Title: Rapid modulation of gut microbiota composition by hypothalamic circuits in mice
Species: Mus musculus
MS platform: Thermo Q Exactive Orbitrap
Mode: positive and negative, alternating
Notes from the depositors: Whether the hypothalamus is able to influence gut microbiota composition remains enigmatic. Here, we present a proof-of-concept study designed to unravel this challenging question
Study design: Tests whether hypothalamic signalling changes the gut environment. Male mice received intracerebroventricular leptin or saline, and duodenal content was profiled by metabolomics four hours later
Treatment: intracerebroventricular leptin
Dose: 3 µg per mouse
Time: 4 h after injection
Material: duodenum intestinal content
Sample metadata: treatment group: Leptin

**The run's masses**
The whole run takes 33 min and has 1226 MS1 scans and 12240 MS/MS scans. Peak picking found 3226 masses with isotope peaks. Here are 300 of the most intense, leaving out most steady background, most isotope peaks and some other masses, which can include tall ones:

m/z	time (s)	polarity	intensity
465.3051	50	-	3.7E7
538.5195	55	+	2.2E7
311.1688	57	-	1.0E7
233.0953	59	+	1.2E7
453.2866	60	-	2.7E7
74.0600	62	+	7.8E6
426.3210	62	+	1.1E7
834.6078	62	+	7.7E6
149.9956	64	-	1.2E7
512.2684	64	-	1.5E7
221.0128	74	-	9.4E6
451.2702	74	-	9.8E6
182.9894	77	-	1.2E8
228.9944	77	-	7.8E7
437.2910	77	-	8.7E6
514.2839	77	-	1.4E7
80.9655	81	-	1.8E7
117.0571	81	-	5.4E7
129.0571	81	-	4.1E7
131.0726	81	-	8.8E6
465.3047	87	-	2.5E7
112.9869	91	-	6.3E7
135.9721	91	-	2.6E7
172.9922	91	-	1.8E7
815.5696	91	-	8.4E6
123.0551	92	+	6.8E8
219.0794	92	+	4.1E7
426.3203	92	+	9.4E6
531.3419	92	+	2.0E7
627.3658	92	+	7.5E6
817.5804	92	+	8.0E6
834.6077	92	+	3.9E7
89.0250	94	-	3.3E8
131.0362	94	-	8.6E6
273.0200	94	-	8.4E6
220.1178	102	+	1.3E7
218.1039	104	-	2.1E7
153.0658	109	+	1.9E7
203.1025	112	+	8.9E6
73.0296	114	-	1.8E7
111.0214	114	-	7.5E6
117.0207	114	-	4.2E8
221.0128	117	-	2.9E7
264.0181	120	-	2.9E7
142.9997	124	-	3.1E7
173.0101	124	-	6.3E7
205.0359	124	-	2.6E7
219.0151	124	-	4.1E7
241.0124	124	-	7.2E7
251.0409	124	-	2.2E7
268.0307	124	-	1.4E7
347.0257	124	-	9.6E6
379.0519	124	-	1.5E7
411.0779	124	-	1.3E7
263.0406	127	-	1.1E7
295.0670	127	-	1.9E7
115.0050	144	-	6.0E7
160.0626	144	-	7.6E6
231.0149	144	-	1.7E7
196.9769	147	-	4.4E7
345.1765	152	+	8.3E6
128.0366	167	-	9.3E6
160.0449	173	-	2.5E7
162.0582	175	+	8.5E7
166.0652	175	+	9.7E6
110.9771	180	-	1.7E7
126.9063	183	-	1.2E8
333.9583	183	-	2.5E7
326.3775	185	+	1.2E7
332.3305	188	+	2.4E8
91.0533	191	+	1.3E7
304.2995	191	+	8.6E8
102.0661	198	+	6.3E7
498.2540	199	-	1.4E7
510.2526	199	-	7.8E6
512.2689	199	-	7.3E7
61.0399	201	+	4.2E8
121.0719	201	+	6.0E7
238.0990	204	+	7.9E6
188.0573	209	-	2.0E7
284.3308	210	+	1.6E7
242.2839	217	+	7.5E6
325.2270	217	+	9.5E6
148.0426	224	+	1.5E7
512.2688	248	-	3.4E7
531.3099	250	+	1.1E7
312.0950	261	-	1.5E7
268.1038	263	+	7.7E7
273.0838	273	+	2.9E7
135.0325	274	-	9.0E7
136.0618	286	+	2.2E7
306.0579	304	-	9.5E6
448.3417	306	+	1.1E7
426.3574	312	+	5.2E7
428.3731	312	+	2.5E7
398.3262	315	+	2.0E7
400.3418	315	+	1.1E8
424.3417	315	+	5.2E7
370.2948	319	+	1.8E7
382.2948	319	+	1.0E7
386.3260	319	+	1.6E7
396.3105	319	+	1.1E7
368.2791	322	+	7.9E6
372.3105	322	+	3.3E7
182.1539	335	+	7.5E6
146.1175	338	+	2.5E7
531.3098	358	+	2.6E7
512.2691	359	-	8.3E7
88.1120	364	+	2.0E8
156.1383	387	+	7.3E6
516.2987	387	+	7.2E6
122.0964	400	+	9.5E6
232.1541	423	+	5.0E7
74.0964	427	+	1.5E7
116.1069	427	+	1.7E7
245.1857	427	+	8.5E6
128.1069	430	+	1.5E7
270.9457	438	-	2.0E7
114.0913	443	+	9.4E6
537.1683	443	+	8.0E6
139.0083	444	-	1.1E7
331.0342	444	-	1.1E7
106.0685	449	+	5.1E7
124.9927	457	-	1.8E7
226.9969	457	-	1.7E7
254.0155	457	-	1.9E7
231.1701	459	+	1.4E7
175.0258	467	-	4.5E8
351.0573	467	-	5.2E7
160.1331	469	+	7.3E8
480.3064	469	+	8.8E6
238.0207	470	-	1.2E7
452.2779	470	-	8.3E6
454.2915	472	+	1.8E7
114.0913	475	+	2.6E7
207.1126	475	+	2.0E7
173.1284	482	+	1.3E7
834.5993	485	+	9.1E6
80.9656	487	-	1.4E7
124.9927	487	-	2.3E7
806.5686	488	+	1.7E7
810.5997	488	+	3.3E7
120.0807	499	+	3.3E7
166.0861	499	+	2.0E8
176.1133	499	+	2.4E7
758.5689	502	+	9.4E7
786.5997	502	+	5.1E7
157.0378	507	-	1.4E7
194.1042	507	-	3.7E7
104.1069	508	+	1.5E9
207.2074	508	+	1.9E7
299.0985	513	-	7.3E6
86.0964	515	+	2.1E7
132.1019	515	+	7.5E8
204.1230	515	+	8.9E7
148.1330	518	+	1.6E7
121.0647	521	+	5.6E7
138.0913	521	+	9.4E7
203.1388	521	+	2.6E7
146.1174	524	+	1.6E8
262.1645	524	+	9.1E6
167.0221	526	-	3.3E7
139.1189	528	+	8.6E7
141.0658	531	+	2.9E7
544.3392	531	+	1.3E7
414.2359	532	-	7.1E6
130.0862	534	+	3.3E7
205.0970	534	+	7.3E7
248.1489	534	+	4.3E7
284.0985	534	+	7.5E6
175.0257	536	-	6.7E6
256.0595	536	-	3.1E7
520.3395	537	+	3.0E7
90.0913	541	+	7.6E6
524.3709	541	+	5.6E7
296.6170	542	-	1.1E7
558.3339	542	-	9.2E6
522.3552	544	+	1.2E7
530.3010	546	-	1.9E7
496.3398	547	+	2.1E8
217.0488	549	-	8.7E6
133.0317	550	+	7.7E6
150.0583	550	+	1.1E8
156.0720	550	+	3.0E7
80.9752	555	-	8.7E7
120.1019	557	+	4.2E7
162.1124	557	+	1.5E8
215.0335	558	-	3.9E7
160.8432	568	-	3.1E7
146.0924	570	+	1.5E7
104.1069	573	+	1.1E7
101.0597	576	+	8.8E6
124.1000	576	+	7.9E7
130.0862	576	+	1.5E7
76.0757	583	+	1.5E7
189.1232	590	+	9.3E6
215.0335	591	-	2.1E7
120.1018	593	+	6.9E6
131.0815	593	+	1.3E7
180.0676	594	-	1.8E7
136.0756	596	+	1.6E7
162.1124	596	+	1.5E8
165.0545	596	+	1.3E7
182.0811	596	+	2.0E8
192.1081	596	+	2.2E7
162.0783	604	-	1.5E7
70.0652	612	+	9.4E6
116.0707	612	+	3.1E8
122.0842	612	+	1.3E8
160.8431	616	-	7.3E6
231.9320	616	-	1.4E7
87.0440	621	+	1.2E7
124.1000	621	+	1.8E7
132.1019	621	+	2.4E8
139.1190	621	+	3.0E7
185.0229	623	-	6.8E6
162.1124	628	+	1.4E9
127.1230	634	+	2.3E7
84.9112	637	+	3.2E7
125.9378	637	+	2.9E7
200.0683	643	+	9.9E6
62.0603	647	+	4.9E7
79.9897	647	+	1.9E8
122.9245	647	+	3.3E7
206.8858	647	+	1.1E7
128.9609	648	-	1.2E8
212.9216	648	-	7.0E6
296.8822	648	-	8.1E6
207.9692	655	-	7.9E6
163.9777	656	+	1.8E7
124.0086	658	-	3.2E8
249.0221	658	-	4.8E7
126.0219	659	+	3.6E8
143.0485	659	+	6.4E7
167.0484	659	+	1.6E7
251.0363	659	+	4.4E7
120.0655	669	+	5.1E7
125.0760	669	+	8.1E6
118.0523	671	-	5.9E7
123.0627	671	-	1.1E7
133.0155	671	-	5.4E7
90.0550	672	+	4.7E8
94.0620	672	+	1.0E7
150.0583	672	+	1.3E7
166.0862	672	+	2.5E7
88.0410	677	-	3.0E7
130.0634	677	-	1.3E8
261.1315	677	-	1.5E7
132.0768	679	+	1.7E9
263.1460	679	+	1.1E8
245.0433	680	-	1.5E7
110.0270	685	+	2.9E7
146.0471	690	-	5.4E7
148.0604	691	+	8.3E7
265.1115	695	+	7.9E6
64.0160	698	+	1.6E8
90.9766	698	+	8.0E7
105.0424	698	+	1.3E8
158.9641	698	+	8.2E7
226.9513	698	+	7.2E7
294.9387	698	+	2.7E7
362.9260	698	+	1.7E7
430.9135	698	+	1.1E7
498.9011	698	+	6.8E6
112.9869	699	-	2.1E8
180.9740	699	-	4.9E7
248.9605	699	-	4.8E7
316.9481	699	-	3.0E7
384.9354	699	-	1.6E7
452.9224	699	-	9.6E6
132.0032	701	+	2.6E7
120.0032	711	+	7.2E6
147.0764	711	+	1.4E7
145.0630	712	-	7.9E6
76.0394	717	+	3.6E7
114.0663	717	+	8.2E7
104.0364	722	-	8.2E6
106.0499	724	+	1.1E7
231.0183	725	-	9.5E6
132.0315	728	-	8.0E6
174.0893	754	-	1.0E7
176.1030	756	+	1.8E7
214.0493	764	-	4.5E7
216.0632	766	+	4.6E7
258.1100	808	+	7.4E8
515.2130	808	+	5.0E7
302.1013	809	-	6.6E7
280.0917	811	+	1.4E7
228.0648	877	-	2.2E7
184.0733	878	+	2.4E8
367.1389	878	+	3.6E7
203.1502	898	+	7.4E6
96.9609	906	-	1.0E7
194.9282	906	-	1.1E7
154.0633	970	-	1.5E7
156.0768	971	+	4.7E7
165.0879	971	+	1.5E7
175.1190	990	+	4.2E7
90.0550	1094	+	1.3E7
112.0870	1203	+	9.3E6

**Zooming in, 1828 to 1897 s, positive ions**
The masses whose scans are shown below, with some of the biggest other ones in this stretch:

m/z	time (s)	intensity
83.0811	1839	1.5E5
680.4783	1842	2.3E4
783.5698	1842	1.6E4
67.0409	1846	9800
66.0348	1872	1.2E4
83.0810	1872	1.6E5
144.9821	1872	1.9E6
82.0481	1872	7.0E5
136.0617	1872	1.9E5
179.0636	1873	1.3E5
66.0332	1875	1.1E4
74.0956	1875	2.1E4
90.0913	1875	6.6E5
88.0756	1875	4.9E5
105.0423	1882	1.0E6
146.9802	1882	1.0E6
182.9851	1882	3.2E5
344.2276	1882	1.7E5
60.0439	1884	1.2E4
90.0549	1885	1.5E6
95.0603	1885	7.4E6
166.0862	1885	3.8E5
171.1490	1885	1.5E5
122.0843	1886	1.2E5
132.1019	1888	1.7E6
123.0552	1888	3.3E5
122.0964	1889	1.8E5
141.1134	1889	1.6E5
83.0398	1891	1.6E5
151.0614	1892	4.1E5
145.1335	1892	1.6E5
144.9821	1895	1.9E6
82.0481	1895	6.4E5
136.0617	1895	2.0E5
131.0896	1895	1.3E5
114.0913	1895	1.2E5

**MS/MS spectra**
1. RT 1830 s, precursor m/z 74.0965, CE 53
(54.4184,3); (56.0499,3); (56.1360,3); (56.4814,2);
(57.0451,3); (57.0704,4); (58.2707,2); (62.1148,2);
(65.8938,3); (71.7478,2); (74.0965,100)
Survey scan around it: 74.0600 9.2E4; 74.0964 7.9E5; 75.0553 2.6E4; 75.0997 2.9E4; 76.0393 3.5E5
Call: Composition C4H12N+; not identified further.

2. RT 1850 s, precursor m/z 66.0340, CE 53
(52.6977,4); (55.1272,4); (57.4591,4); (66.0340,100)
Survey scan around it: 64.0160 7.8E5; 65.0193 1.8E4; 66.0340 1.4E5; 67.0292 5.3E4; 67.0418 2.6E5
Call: Tentative composition C4H4N+. This ion alone may not settle the call.

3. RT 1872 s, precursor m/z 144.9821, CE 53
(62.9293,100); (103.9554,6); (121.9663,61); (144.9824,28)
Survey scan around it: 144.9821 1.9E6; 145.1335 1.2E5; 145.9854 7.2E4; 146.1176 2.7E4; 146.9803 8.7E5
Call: Reads as inorganic or metal-containing ion. Confidence 0.80.

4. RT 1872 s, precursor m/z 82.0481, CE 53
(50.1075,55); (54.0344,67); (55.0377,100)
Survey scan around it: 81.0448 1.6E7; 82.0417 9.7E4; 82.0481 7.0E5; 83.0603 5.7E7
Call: Composition C4H5N2+; not identified further. What was isolated is the M+1 isotope of that ion.

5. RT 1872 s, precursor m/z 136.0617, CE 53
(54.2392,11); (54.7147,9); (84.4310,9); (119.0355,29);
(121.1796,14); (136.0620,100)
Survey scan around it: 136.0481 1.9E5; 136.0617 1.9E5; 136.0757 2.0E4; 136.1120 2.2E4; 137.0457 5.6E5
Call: Composition C5H6N5+; not identified further. This scan alone may not settle the call. The spectrum may be mixed.

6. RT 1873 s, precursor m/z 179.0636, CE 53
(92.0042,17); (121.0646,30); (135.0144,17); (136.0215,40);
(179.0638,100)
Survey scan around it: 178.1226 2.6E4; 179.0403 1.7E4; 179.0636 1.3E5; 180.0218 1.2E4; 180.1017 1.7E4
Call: Ion C9H11N2S+, likely [M+H]+ of C9H10N2S; structure open. This scan alone may not settle the call. Confidence 0.79.
Chance of each structure:
- N,N-dimethyl-1,3-benzothiazol-2-amine, CN(C)c1nc2ccccc2s1 as [M+H]+: 0.17
- N,N-dimethyl-1,3-benzothiazol-1-ium-1-amine, CN(C)[s+]1cnc2ccccc21 as [M]+: 0.05
- other: 0.78
Fragment ions:
- 135.0144 C7H5NS+•
- 136.0215 C7H6NS+
- 179.0638 precursor

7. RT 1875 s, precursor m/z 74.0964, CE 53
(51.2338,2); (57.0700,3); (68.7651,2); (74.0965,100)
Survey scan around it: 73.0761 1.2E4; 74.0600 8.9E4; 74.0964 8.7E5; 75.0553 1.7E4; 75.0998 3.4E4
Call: Composition C4H12N+; not identified further. This scan alone may not settle the call.

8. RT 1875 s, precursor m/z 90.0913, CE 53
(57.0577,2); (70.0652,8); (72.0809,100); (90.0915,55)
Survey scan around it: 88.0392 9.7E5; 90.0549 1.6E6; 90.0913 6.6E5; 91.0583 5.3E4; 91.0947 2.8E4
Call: [M+H]+ of C4H11NO, probably Dimethylethanolamine, CN(C)CCO. Confidence 0.77. Likely class: Organonitrogen compounds. The spectrum may be mixed.
Chance of each structure for C4H11NO [M+H]+:
- Dimethylethanolamine, CN(C)CCO: 0.77
- other: 0.23
Fragment ions:
- 72.0809 C4H10N+
- 90.0915 precursor

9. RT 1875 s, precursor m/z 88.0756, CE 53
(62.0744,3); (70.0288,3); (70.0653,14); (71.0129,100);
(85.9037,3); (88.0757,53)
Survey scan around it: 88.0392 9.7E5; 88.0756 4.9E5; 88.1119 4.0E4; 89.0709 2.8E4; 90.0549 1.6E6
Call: Composition C4H10NO+; not identified further. This scan alone may not settle the call. Some main peaks are unassigned, so the spectrum may be mixed. The spectrum may be mixed.

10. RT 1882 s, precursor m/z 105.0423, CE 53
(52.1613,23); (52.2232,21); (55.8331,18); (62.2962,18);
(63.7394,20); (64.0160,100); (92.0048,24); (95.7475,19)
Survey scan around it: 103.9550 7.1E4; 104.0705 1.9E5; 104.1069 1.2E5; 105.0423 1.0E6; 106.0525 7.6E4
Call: Composition C4H6N2Na+; not identified further. This ion alone may not settle the call. Some main peaks are unassigned, so the spectrum may be mixed.

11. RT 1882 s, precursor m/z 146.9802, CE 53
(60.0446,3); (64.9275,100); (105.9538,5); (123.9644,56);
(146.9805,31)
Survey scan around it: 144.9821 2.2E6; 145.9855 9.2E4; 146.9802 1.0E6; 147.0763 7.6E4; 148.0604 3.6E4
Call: Reads as inorganic or metal-containing ion. Confidence 0.80.

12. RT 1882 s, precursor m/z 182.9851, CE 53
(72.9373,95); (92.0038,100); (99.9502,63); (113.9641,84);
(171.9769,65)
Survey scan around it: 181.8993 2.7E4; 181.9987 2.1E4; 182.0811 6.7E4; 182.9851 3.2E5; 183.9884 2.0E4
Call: Reads as inorganic or metal-containing ion. Confidence 0.65.

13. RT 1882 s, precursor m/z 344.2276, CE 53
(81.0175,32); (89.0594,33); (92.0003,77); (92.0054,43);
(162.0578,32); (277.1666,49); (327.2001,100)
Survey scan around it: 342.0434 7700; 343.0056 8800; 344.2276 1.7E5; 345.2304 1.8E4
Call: Tentative composition C14H34NO8+. This scan alone may not settle the call.

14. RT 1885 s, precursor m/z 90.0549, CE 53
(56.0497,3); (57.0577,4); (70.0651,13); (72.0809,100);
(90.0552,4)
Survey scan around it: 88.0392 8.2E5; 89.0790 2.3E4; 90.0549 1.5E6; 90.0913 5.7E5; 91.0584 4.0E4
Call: Composition C3H8NO2+; not identified further. Some main peaks are unassigned, so the spectrum may be mixed.

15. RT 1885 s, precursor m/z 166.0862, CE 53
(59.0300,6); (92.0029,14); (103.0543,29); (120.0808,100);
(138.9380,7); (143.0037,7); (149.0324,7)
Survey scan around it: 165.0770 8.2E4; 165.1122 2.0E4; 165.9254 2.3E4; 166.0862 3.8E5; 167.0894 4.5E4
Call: Ion C9H12NO2+, likely [M+H]+ of C9H11NO2; structure open. Confidence 0.97.
Chance of each structure for C9H11NO2 [M+H]+:
- Phenylalanine, NC(Cc1ccccc1)C(=O)O: 0.33
- Atrolactamide, CC(O)(C(N)=O)c1ccccc1: 0.04
- other: 0.63
Fragment ions:
- 103.0543 C8H7+
- 120.0808 C8H10N+

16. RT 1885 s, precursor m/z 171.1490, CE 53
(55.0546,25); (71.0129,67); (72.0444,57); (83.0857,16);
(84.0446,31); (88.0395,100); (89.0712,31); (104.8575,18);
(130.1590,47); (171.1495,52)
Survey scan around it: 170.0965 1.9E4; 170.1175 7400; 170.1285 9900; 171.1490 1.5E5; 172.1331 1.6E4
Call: Composition C9H19N2O+; not identified further. This scan alone may not settle the call. Some main peaks are unassigned, so the spectrum may be mixed.

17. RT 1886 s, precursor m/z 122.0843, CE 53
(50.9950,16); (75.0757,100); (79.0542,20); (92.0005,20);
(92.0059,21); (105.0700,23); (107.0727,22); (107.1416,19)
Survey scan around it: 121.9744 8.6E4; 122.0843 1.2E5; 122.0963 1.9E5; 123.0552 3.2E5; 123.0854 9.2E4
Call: Fragments with one fitting formula: 79.0542 C6H7+. Formula: undetermined. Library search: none. The spectrum may be mixed.

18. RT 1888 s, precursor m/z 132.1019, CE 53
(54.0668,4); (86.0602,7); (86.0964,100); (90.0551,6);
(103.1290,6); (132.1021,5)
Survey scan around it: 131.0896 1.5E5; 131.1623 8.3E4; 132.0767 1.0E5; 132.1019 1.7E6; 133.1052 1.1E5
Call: Ion C6H14NO2+, likely [M+H]+ of C6H13NO2; structure open. Confidence 0.74.
Chance of each structure for C6H13NO2 [M+H]+:
- 2-(propylamino)propanoic acid, CCCNC(C)C(=O)O: 0.07
- Leucine, CC(C)CC(N)C(=O)O: 0.05
- Isoleucine, CCC(C)C(N)C(=O)O: 0.04
- other: 0.84
Fragment ions:
- 86.0602 C4H8NO+
- 86.0964 C5H12N+
- 90.0551 C3H8NO2+
- 132.1021 precursor

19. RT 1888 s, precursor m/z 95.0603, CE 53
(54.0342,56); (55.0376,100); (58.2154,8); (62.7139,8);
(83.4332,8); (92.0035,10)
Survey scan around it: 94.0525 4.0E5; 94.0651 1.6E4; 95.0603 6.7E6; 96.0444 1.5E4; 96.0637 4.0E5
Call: Composition C5H7N2+; not identified further. Possibly formed in the source. Some main peaks are unassigned, so the spectrum may be mixed.

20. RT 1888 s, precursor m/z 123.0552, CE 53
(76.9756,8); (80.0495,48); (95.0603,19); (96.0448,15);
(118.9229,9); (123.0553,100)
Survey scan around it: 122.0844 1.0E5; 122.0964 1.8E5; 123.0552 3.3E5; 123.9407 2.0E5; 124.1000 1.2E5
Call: [M+H]+ of C6H6N2O; best candidate, uncertain: Nicotinamide, NC(=O)c1cccnc1. Confidence 0.63. Likely class: Pyridines and derivatives.
Chance of each structure for C6H6N2O [M+H]+:
- Nicotinamide, NC(=O)c1cccnc1: 0.63
- Isonicotinamide, NC(=O)c1ccncc1: 0.10
- other: 0.27
Fragment ions:
- 80.0495 C5H6N+
- 95.0603 C5H7N2+
- 96.0448 C5H6NO+
- 123.0553 precursor

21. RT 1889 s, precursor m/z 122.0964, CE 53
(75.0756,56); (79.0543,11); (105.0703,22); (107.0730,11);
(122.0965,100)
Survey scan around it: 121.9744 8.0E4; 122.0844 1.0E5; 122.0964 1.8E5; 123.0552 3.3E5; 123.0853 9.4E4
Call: Ion C8H12N+, likely [M+H]+ of C8H11N; structure open. The spectrum may be mixed.

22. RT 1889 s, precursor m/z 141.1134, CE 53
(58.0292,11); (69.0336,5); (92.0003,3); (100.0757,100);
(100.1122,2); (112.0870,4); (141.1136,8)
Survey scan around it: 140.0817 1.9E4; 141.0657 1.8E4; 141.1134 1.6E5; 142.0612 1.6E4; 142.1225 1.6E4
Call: Tentative composition C6H13N4+.

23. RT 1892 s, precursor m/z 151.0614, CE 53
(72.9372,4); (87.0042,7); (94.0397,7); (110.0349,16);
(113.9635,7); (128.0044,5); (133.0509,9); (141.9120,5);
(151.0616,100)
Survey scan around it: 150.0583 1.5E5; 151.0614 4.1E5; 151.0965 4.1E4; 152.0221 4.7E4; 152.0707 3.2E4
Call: Tentative composition C6H7N4O+. Confidence 0.79.
Fragment ions:
- 94.0397 C4H4N3+
- 110.0349 C4H4N3O+
- 133.0509 C6H5N4+
- 151.0616 precursor

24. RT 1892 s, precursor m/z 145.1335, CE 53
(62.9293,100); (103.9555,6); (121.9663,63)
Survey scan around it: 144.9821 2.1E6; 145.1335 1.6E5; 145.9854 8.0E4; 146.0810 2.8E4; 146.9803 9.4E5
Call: Composition C7H17N2O+; not identified further. This ion alone may not settle the call. Some main peaks are unassigned, so the spectrum may be mixed. The spectrum may be mixed.

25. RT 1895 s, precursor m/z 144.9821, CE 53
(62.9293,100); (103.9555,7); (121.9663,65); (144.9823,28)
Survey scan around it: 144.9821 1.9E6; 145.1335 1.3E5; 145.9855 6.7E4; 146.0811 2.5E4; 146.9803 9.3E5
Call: Reads as inorganic or metal-containing ion. Confidence 0.80.

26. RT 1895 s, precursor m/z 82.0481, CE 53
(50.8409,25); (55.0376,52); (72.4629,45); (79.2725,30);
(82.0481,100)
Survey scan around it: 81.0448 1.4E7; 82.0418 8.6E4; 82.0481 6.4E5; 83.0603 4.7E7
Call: Composition C4H5N2+; not identified further. What was isolated is the M+1 isotope of that ion.

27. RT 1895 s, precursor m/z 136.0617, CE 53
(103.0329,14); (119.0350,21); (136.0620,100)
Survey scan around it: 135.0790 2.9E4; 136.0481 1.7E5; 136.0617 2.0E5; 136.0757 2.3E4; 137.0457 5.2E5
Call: Composition C5H6N5+; not identified further. This scan alone may not settle the call. Confidence 0.98. The spectrum may be mixed.
Fragment ions:
- 119.0350 C5H3N4+
- 136.0620 precursor

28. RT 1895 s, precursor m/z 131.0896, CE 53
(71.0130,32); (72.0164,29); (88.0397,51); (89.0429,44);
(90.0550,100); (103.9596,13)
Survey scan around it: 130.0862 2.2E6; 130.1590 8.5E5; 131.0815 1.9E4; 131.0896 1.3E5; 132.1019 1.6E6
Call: Ion C6H12NO2+, likely [M+H]+ of C6H11NO2; structure open. What was isolated is the M+1 isotope of that ion. Confidence 0.89.

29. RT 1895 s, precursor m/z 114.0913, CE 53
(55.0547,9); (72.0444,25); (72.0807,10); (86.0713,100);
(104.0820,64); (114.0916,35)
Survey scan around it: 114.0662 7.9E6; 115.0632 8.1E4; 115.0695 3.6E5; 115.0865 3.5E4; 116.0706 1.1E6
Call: Composition C6H12NO+; not identified further. The spectrum may be mixed.

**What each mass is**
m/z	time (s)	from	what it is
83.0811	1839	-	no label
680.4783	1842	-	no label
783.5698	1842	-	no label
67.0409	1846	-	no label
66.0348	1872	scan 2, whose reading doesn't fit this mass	no label
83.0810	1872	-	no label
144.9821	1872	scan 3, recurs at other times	probably an inorganic or metal-containing ion (perhaps background, or a peak's tail)
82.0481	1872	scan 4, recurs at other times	perhaps an isotope peak of C4H5N2+ (perhaps background, or a peak's tail)
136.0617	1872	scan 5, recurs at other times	probably C5H6N5+ (the spectrum may be mixed) (perhaps background, or a peak's tail)
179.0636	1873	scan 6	probably C9H10N2S [M+H]+
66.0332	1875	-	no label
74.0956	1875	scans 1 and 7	probably C4H12N+
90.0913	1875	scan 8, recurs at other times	likely Dimethylethanolamine, C4H11NO [M+H]+ (the spectrum may be mixed) (perhaps background, or a peak's tail)
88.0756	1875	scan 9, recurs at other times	probably C4H10NO+ (the spectrum may be mixed) (perhaps background, or a peak's tail)
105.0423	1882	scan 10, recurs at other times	probably C4H6N2Na+ (the spectrum may be mixed) (perhaps background, or a peak's tail)
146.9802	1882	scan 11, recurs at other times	probably an inorganic or metal-containing ion (perhaps background, or a peak's tail)
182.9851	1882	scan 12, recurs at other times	probably an inorganic or metal-containing ion (perhaps background, or a peak's tail)
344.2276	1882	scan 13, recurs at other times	tentatively C14H34NO8+ (perhaps background, or a peak's tail)
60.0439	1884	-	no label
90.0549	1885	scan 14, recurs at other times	probably C3H8NO2+ (the spectrum may be mixed) (perhaps background, or a peak's tail)
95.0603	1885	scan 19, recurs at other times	probably C5H7N2+ (the spectrum may be mixed) (perhaps background, or a peak's tail)
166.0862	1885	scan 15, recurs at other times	probably C9H11NO2 [M+H]+ (perhaps background, or a peak's tail)
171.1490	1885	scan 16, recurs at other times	probably C9H19N2O+ (the spectrum may be mixed) (perhaps background, or a peak's tail)
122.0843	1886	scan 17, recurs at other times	no label (perhaps background, or a peak's tail)
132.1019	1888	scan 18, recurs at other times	probably C6H13NO2 [M+H]+ (perhaps background, or a peak's tail)
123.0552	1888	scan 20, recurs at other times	tentatively Nicotinamide, C6H6N2O [M+H]+ (perhaps background, or a peak's tail)
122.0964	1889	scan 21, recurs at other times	probably C8H11N [M+H]+ (the spectrum may be mixed) (perhaps background, or a peak's tail)
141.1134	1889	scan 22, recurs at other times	tentatively C6H13N4+ (perhaps background, or a peak's tail)
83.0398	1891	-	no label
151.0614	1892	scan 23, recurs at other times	tentatively C6H7N4O+ (perhaps background, or a peak's tail)
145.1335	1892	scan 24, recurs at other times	probably C7H17N2O+ (the spectrum may be mixed) (perhaps background, or a peak's tail)
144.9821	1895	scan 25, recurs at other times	probably an inorganic or metal-containing ion (perhaps background, or a peak's tail)
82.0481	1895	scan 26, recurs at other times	perhaps an isotope peak of C4H5N2+ (perhaps background, or a peak's tail)
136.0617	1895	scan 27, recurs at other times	probably C5H6N5+ (the spectrum may be mixed) (perhaps background, or a peak's tail)
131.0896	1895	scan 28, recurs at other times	perhaps an isotope peak of C6H12NO2+ (perhaps background, or a peak's tail)
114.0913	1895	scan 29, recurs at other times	probably C6H12NO+ (the spectrum may be mixed) (perhaps background, or a peak's tail)